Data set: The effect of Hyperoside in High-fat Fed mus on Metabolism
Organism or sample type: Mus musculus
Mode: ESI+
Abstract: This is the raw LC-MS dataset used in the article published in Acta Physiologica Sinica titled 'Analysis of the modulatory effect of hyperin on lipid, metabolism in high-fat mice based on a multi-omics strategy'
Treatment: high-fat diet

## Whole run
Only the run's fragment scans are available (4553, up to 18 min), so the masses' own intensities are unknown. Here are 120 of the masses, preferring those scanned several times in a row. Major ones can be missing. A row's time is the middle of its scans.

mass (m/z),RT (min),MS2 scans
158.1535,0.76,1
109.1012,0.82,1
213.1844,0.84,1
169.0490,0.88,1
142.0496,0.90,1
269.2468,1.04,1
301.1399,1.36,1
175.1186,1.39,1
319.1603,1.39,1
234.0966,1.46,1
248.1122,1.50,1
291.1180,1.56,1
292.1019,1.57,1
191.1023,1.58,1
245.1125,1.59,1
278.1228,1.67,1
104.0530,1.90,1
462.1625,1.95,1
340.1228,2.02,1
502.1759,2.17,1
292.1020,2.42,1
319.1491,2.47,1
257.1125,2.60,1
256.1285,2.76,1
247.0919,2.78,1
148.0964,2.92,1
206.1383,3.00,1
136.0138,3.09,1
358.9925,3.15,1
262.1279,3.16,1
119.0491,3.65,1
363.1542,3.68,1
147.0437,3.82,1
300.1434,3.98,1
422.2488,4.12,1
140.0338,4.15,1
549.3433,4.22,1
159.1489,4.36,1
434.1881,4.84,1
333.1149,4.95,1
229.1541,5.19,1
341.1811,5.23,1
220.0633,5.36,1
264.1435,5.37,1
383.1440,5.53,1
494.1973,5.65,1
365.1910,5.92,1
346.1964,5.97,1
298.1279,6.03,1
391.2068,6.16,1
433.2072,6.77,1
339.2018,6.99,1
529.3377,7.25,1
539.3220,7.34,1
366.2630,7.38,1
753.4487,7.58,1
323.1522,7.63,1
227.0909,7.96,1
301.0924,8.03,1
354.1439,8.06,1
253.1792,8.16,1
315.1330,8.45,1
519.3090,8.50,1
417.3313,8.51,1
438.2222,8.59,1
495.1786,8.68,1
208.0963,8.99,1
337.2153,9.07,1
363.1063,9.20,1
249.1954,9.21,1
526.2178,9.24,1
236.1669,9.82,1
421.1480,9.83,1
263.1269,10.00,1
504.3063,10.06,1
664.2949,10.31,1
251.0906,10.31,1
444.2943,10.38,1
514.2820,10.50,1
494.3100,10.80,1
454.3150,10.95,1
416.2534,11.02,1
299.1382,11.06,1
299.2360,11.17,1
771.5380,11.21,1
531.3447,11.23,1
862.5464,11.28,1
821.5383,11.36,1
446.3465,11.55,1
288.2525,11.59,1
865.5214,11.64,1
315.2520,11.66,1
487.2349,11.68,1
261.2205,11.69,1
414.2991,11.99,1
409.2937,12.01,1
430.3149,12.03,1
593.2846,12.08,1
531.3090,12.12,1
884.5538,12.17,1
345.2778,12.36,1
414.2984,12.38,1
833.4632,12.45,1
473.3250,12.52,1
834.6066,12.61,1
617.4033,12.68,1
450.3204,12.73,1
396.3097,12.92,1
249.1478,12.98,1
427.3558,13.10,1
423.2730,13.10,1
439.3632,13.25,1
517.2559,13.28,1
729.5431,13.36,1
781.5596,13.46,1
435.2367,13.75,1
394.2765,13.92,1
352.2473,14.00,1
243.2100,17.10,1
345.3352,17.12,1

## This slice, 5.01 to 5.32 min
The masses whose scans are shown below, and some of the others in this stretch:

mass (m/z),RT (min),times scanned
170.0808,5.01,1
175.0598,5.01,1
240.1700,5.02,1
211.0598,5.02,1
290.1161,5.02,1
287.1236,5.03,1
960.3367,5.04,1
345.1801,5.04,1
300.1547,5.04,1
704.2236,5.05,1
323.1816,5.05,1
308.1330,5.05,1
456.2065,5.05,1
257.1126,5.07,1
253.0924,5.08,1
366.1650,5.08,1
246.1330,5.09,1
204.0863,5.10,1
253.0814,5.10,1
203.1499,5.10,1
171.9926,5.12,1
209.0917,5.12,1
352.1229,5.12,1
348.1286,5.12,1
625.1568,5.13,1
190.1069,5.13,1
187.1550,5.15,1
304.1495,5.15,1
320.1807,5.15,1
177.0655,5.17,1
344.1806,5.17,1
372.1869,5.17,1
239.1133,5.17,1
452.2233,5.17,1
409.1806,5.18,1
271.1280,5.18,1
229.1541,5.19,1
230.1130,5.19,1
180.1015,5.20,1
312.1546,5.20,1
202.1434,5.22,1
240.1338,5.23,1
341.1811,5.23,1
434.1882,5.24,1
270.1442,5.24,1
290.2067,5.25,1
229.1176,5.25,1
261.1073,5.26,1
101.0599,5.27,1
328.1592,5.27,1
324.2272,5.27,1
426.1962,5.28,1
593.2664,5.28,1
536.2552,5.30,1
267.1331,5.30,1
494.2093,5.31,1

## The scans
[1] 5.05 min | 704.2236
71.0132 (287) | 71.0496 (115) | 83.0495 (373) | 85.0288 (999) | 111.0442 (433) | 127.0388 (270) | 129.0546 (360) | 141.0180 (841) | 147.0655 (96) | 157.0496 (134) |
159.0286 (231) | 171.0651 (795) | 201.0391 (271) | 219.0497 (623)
Likely formula C26H38O21 ([M+NH4]+, ion C26H42NO21+). Estimated probability 0.96. Likely class: Organooxygen compounds.

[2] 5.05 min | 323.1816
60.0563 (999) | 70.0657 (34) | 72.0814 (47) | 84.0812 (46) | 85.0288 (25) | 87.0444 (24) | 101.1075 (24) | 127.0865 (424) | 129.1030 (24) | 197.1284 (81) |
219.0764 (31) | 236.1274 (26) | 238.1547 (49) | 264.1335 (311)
Tentative composition C14H23N6O3+. Estimated probability 0.58.

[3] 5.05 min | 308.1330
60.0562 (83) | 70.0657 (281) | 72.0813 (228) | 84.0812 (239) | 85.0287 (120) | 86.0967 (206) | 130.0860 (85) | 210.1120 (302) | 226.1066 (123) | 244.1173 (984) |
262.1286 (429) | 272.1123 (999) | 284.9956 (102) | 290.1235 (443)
Likely formula C12H21NO8 ([M+H]+, ion C12H22NO8+). Estimated probability 0.94. Likely class: Carboxylic acids and derivatives.

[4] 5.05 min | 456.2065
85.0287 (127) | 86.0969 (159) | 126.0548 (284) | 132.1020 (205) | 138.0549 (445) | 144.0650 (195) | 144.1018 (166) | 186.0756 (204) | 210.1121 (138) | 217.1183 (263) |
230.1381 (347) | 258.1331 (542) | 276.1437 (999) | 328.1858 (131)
Likely formula C18H33NO12 ([M+H]+, ion C18H34NO12+). Estimated probability 0.94.
Possible structures for C18H33NO12 [M+H]+ (probability): CC(C)CC(NCC1(O)OCC(O)C(OC2OC(CO)C(O)C(O)C2O)C1O)C(=O)O: 0.18; CC(C)CC(NCC1(O)OC(CO)C(OC2OC(CO)C(O)C(O)C2O)C1O)C(=O)O: 0.05; CC(C)CC(N)C(=O)OC1C(OC2(CO)OC(CO)C(O)C2O)OC(CO)C(O)C1O (in silico): 0.04; CC(C)CC(N)C(=O)OC1C(O)C(CO)OC(OC2OC(CO)C(O)C(O)C2O)C1O: 0.04; not listed: 0.69

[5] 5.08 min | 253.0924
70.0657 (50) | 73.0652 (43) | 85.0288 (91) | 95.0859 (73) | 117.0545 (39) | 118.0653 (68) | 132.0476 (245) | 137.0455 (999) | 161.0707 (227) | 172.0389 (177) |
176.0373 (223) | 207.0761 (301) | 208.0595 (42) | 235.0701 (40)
Likely formula C10H12N4O4 ([M+H]+, ion C10H13N4O4+). Estimated probability 0.94.
Possible structures for C10H12N4O4 [M+H]+ (probability): Deoxyinosine, O=c1[nH]cnc2c1ncn2C1CC(O)C(CO)O1: 0.17; not listed: 0.83

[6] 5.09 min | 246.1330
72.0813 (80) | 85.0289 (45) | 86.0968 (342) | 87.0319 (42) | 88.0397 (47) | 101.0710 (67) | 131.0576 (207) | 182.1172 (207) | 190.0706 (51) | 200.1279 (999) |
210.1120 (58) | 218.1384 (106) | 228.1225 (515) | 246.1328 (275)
Composition C11H20NO5+; not identified further. Estimated probability 1.00.

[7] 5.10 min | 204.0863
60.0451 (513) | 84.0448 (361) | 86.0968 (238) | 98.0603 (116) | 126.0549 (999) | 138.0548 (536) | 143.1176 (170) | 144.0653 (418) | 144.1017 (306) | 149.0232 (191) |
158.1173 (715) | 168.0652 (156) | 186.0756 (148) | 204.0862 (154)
Composition C8H14NO5+; not identified further. Estimated probability 1.00. Likely class: Organooxygen compounds.

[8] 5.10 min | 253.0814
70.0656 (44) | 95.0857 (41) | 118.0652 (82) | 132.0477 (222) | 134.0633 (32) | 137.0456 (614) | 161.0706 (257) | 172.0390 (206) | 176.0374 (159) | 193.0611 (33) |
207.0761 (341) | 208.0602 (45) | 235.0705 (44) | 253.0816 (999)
Neutral losses: CH2O2 to 207.0761. Fragments with one fitting formula: 137.0456 C5H5N4O+, 118.0652 C8H8N+, 95.0857 C7H11+.

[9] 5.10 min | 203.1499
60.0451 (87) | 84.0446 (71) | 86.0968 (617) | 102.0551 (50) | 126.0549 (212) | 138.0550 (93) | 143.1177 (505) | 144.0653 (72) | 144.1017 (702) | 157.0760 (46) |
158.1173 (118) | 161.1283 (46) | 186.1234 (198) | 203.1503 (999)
Likely formula C8H18N4O2 ([M+H]+, ion C8H19N4O2+). Estimated probability 0.71. Likely class: Carboxylic acids and derivatives.
Possible structures for C8H18N4O2 [M+H]+ (probability): COCC(=O)NCCCCNC(=N)N (in silico): 0.16; CC(O)C(=O)NCCCCNC(=N)N (in silico): 0.04; not listed: 0.80

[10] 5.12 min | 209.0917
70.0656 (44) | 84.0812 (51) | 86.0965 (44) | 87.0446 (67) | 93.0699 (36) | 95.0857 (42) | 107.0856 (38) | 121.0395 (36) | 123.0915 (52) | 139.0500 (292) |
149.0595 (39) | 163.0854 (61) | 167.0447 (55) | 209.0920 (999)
Likely formula C10H12N2O3 ([M+H]+, ion C10H13N2O3+). Estimated probability 0.82.
Possible structures for C10H12N2O3 [M+H]+ (probability): 2-(butanoylamino)pyridine-3-carboxylic acid, CCCC(=O)Nc1ncccc1C(=O)O: 0.24; O=C(C=Cc1c[nH]cn1)OCC=CCO (in silico): 0.14; not listed: 0.62

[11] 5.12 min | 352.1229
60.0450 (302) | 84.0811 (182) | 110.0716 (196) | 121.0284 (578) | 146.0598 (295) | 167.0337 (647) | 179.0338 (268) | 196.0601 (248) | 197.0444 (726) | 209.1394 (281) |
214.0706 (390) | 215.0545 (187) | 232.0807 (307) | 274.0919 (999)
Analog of Aceneuramic acid (CC(=O)NC(C(O)CC(=O)C(=O)O)C(O)C(O)C(O)CO); mass difference +42.0106, +C2H2O. Likely C13H21NO10, observed as [M+H]+. The formula is firmer than the structure.

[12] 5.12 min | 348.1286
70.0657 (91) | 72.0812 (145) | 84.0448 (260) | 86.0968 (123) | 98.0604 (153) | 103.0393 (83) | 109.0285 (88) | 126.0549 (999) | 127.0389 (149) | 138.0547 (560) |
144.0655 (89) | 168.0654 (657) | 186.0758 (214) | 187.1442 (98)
Neutral losses: C6H10O5 to 186.0758, C6H12O6 to 168.0654. Fragments with one fitting formula: 168.0654 C8H10NO3+, 138.0547 C7H8NO2+, 126.0549 C6H8NO2+, 98.0604 C5H8NO+, 84.0448 C4H6NO+. Often a marker: 84.0448 (glutamate or glutamine fragment); isomers are possible. Tentative formulas, best first: C14H22NO9+ 0.62; C15H26NO4S2+ 0.17.

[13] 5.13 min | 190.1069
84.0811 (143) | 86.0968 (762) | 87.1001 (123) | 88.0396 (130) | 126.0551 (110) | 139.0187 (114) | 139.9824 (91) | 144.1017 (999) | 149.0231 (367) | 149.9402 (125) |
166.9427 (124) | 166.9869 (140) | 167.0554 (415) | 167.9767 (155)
Composition C8H16NO4+; not identified further. Estimated probability 1.00. Likely class: Carboxylic acids and derivatives.

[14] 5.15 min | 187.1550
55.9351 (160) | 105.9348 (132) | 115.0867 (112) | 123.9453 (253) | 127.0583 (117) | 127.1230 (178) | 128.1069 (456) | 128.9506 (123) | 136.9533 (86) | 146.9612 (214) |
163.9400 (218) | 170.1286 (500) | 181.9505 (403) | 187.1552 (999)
Neutral losses: NH3 to 170.1286. [M+H]+ of C8H18N4O, probably C3:0 Agmatine, CCC(=O)NCCCCNC(=N)N.

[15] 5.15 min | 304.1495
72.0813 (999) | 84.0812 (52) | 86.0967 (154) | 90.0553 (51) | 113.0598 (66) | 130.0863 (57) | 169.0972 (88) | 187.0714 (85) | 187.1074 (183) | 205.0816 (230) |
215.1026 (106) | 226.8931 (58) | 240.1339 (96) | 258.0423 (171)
Likely formula C12H21N3O6 ([M+H]+, ion C12H22N3O6+). Estimated probability 0.96. Likely class: Polypeptides.

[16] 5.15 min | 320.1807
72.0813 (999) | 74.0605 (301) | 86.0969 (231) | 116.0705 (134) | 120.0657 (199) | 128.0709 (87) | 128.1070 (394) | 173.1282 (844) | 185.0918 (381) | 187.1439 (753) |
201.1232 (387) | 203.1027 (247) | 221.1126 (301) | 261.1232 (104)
Likely formula C13H25N3O6 ([M+H]+, ion C13H26N3O6+). Estimated probability 0.97. Likely class: Polypeptides.
Possible structures for C13H25N3O6 [M+H]+ (probability): Val-Thr-Thr, CC(C)C(N)C(=O)NC(C(=O)NC(C(=O)O)C(C)O)C(C)O: 0.48; not listed: 0.52

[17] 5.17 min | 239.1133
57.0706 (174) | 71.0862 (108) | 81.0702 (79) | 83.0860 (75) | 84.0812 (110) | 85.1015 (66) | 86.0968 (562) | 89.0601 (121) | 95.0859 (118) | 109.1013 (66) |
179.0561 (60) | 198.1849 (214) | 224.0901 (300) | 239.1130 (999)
Tentative composition C10H15N4O3+. This spectrum alone may not be enough to confirm it. Estimated probability 0.62.

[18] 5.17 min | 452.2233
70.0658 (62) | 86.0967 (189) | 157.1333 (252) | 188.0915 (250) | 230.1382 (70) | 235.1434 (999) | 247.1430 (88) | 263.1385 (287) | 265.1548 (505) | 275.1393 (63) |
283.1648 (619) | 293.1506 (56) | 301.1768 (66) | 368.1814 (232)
Fragments with one fitting formula: 157.1333 C8H17N2O+, 86.0967 C5H12N+. Often a marker: 86.0967 (leucine or isoleucine immonium); isomers are possible.

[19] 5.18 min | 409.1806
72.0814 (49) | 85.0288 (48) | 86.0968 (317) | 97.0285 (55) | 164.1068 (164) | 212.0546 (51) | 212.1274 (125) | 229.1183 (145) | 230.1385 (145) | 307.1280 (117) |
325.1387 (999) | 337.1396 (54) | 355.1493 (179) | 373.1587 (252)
Likely formula C16H28N2O10 ([M+H]+, ion C16H29N2O10+). Estimated probability 0.95. Likely class: Carboxylic acids and derivatives.
Possible structures for C16H28N2O10 [M+H]+ (probability): N-(1-deoxyfructos-1-yl)-isoleucyl-aspartate, CCC(C)C(NCC1(O)OCC(O)C(O)C1O)C(=O)NC(CC(=O)O)C(=O)O: 0.23; CC(C)CC(NCC(=O)C(O)C(O)C(O)CO)C(=O)NC(CC(=O)O)C(=O)O (in silico): 0.04; not listed: 0.73

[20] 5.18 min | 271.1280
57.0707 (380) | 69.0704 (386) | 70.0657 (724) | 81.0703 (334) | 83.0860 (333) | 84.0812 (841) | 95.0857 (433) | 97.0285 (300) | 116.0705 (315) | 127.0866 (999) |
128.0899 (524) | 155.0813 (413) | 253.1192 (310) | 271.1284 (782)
Tentative composition C12H19N2O5+. Estimated probability 0.80.

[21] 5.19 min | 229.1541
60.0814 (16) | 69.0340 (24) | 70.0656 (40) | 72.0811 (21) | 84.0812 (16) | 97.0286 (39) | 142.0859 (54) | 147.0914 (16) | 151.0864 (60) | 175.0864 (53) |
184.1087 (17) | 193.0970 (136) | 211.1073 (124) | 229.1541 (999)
Composition C11H21N2O3+; not identified further.

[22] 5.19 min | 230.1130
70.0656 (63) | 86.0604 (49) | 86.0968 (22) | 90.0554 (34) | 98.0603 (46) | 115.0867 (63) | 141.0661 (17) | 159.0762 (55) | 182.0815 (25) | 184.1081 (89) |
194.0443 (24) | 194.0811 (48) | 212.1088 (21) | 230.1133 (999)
Neutral losses: CH2O2 to 184.1081. Likely formula C9H15N3O4 ([M+H]+, ion C9H16N3O4+). Estimated probability 0.73.

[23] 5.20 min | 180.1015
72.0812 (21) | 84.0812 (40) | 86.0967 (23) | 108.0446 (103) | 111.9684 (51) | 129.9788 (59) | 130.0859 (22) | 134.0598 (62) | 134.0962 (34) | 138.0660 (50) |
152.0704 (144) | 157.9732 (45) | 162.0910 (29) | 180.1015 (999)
Neutral losses: H2O to 162.0910, C2H4 to 152.0704, CH2O2 to 134.0962, C2H6O to 134.0598. Likely formula C10H13NO2 ([M+H]+, ion C10H14NO2+). Estimated probability 0.72.
Possible structures for C10H13NO2 [M+H]+ (probability): phenacetin, CCOc1ccc(NC(C)=O)cc1: 0.06; N-Methylphenylalanine, CNC(Cc1ccccc1)C(=O)O: 0.04; not listed: 0.90

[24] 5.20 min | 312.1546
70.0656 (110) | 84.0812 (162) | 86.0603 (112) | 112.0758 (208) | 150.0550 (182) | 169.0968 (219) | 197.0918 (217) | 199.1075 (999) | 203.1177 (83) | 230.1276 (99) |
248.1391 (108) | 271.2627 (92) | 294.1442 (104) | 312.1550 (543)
Tentative composition C14H22N3O5+. Estimated probability 0.89.
Possible structures for C14H21N3O5 [M+H]+ (probability): CC(=O)N1CCCC1C(=O)NCC(=O)N1CCCC1C(=O)O: 0.14; not listed: 0.86

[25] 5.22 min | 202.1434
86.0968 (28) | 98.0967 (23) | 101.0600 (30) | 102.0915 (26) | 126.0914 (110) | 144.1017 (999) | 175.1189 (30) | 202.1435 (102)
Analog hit: a known compound | CCC(C)C(NC(C)CC(C)=O)C(=O)O | [M+H]+ | delta -14.0157 | -CH2. Ion C10H20NO3+, neutral C10H19NO3. The link is tentative.

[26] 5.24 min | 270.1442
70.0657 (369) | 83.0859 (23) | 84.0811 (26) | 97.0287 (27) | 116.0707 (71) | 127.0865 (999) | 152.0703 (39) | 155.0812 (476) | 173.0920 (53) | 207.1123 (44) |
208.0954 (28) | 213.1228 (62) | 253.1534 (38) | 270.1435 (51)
Composition C12H20N3O4+; not identified further. Estimated probability 1.00. Likely class: Polypeptides.

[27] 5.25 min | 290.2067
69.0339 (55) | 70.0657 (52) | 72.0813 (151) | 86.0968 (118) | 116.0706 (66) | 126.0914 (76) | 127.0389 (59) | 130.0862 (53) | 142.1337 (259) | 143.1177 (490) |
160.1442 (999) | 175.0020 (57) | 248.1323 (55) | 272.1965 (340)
Likely formula C13H27N3O4 ([M+H]+, ion C13H28N3O4+). Estimated probability 0.98. Likely class: Carboxylic acids and derivatives.
Possible structures for C13H27N3O4 [M+H]+ (probability): CC(C)(CO)C(O)C(=O)NCCC(=O)NCCCCN (in silico): 0.17; not listed: 0.83

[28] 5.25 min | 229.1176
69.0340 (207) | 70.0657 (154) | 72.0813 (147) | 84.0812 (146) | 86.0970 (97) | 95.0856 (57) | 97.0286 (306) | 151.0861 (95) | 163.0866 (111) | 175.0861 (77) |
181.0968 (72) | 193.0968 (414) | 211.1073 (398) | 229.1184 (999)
Composition C10H17N2O4+; not identified further. Estimated probability 0.93.

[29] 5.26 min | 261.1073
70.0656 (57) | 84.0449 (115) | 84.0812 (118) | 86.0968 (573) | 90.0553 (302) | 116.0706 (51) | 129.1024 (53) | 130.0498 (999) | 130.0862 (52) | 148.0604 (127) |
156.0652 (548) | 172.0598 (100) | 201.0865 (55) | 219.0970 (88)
Likely formula C10H16N2O6 ([M+H]+, ion C10H17N2O6+). Estimated probability 0.94. Likely class: Carboxylic acids and derivatives.
Possible structures for C10H16N2O6 [M+H]+ (probability): CC(=O)NC(CCC(=O)NC(C)C(=O)O)C(=O)O (in silico): 0.18; not listed: 0.82

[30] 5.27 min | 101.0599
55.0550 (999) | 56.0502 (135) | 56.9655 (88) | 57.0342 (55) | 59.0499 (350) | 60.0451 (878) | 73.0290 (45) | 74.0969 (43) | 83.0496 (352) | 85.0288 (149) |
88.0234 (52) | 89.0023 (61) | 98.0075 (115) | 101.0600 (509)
Composition C5H9O2+; not identified further. Estimated probability 0.90.

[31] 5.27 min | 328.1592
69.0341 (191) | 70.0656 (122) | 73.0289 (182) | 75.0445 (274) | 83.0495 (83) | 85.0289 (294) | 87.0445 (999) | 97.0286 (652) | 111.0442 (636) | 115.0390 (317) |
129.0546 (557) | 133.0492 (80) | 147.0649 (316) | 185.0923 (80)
Likely formula C12H22O9 ([M+NH4]+, ion C12H26NO9+). Estimated probability 0.95.

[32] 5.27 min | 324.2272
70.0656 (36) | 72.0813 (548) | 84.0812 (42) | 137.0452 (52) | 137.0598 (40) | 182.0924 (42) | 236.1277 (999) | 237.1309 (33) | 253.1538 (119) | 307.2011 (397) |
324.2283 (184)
Likely formula C17H29N3O3 ([M+H]+, ion C17H30N3O3+). Estimated probability 0.96.
Possible structures for C17H29N3O3 [M+H]+ (probability): COc1cc(CCC(=O)NCCCNCCCCN)ccc1O (in silico): 0.19; COc1cc(CCC(=O)NCCCCNCCCN)ccc1O (in silico): 0.03; not listed: 0.78

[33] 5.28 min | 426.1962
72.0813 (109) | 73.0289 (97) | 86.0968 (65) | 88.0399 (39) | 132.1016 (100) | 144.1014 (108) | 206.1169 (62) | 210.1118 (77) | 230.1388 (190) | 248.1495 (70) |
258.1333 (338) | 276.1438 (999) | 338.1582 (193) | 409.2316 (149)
Composition C17H32NO11+; not identified further. Estimated probability 1.00.

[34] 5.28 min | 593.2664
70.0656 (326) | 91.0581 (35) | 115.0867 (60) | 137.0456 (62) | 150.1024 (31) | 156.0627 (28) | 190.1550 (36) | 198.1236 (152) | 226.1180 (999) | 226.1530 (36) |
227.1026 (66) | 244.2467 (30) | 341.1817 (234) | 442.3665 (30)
Fragments with one fitting formula: 137.0456 C5H5N4O+, 115.0867 C5H11N2O+, 70.0656 C4H8N+. Often a marker: 70.0656 (proline immonium); isomers are possible.

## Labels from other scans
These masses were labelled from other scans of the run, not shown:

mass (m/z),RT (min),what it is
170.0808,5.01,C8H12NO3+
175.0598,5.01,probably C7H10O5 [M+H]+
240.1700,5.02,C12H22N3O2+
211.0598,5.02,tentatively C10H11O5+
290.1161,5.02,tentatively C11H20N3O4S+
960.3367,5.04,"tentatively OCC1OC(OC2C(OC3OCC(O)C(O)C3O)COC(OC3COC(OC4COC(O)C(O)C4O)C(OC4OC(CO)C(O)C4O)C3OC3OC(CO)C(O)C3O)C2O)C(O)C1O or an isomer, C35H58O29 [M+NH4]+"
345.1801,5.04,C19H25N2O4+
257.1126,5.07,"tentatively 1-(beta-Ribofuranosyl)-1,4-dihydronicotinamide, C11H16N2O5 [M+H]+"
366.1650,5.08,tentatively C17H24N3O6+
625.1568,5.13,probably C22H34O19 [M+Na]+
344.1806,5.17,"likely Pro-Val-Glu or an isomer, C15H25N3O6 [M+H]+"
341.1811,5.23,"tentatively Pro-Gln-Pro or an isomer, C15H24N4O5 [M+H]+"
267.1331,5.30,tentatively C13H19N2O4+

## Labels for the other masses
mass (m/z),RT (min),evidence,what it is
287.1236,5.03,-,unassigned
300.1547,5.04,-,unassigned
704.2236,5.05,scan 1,probably C26H38O21 [M+NH4]+
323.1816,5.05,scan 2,tentatively C14H23N6O3+
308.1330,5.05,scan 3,probably C12H21NO8 [M+H]+
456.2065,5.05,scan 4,probably C18H33NO12 [M+H]+
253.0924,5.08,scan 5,probably C10H12N4O4 [M+H]+
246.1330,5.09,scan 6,C11H20NO5+
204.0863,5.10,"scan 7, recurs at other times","C8H14NO5+ (perhaps background, or a peak's tail)"
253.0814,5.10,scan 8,unassigned
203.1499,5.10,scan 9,probably C8H18N4O2 [M+H]+
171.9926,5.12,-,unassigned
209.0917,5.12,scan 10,probably C10H12N2O3 [M+H]+
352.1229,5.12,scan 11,probably C13H21NO10 [M+H]+
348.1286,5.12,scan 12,unassigned
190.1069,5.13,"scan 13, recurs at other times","C8H16NO4+ (perhaps background, or a peak's tail)"
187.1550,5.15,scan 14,"likely C3:0 Agmatine, C8H18N4O [M+H]+"
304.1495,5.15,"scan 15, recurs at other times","probably C12H21N3O6 [M+H]+ (perhaps background, or a peak's tail)"
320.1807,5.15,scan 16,probably C13H25N3O6 [M+H]+
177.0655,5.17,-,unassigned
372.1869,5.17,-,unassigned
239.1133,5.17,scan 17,tentatively C10H15N4O3+
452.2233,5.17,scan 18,unassigned
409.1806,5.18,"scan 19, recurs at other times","probably C16H28N2O10 [M+H]+ (perhaps background, or a peak's tail)"
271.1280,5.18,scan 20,tentatively C12H19N2O5+
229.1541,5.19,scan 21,probably C11H21N2O3+
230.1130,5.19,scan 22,probably C9H15N3O4 [M+H]+
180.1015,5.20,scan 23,probably C10H13NO2 [M+H]+
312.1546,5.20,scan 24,tentatively C14H22N3O5+
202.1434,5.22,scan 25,probably C10H19NO3 [M+H]+
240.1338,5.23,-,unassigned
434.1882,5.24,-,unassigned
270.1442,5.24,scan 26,C12H20N3O4+
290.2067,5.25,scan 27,probably C13H27N3O4 [M+H]+
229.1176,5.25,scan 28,C10H17N2O4+
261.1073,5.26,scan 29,probably C10H16N2O6 [M+H]+
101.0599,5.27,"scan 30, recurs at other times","C5H9O2+ (perhaps background, or a peak's tail)"
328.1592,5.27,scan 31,probably C12H22O9 [M+NH4]+
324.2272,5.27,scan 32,probably C17H29N3O3 [M+H]+
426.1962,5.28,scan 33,C17H32NO11+
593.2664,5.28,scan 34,unassigned
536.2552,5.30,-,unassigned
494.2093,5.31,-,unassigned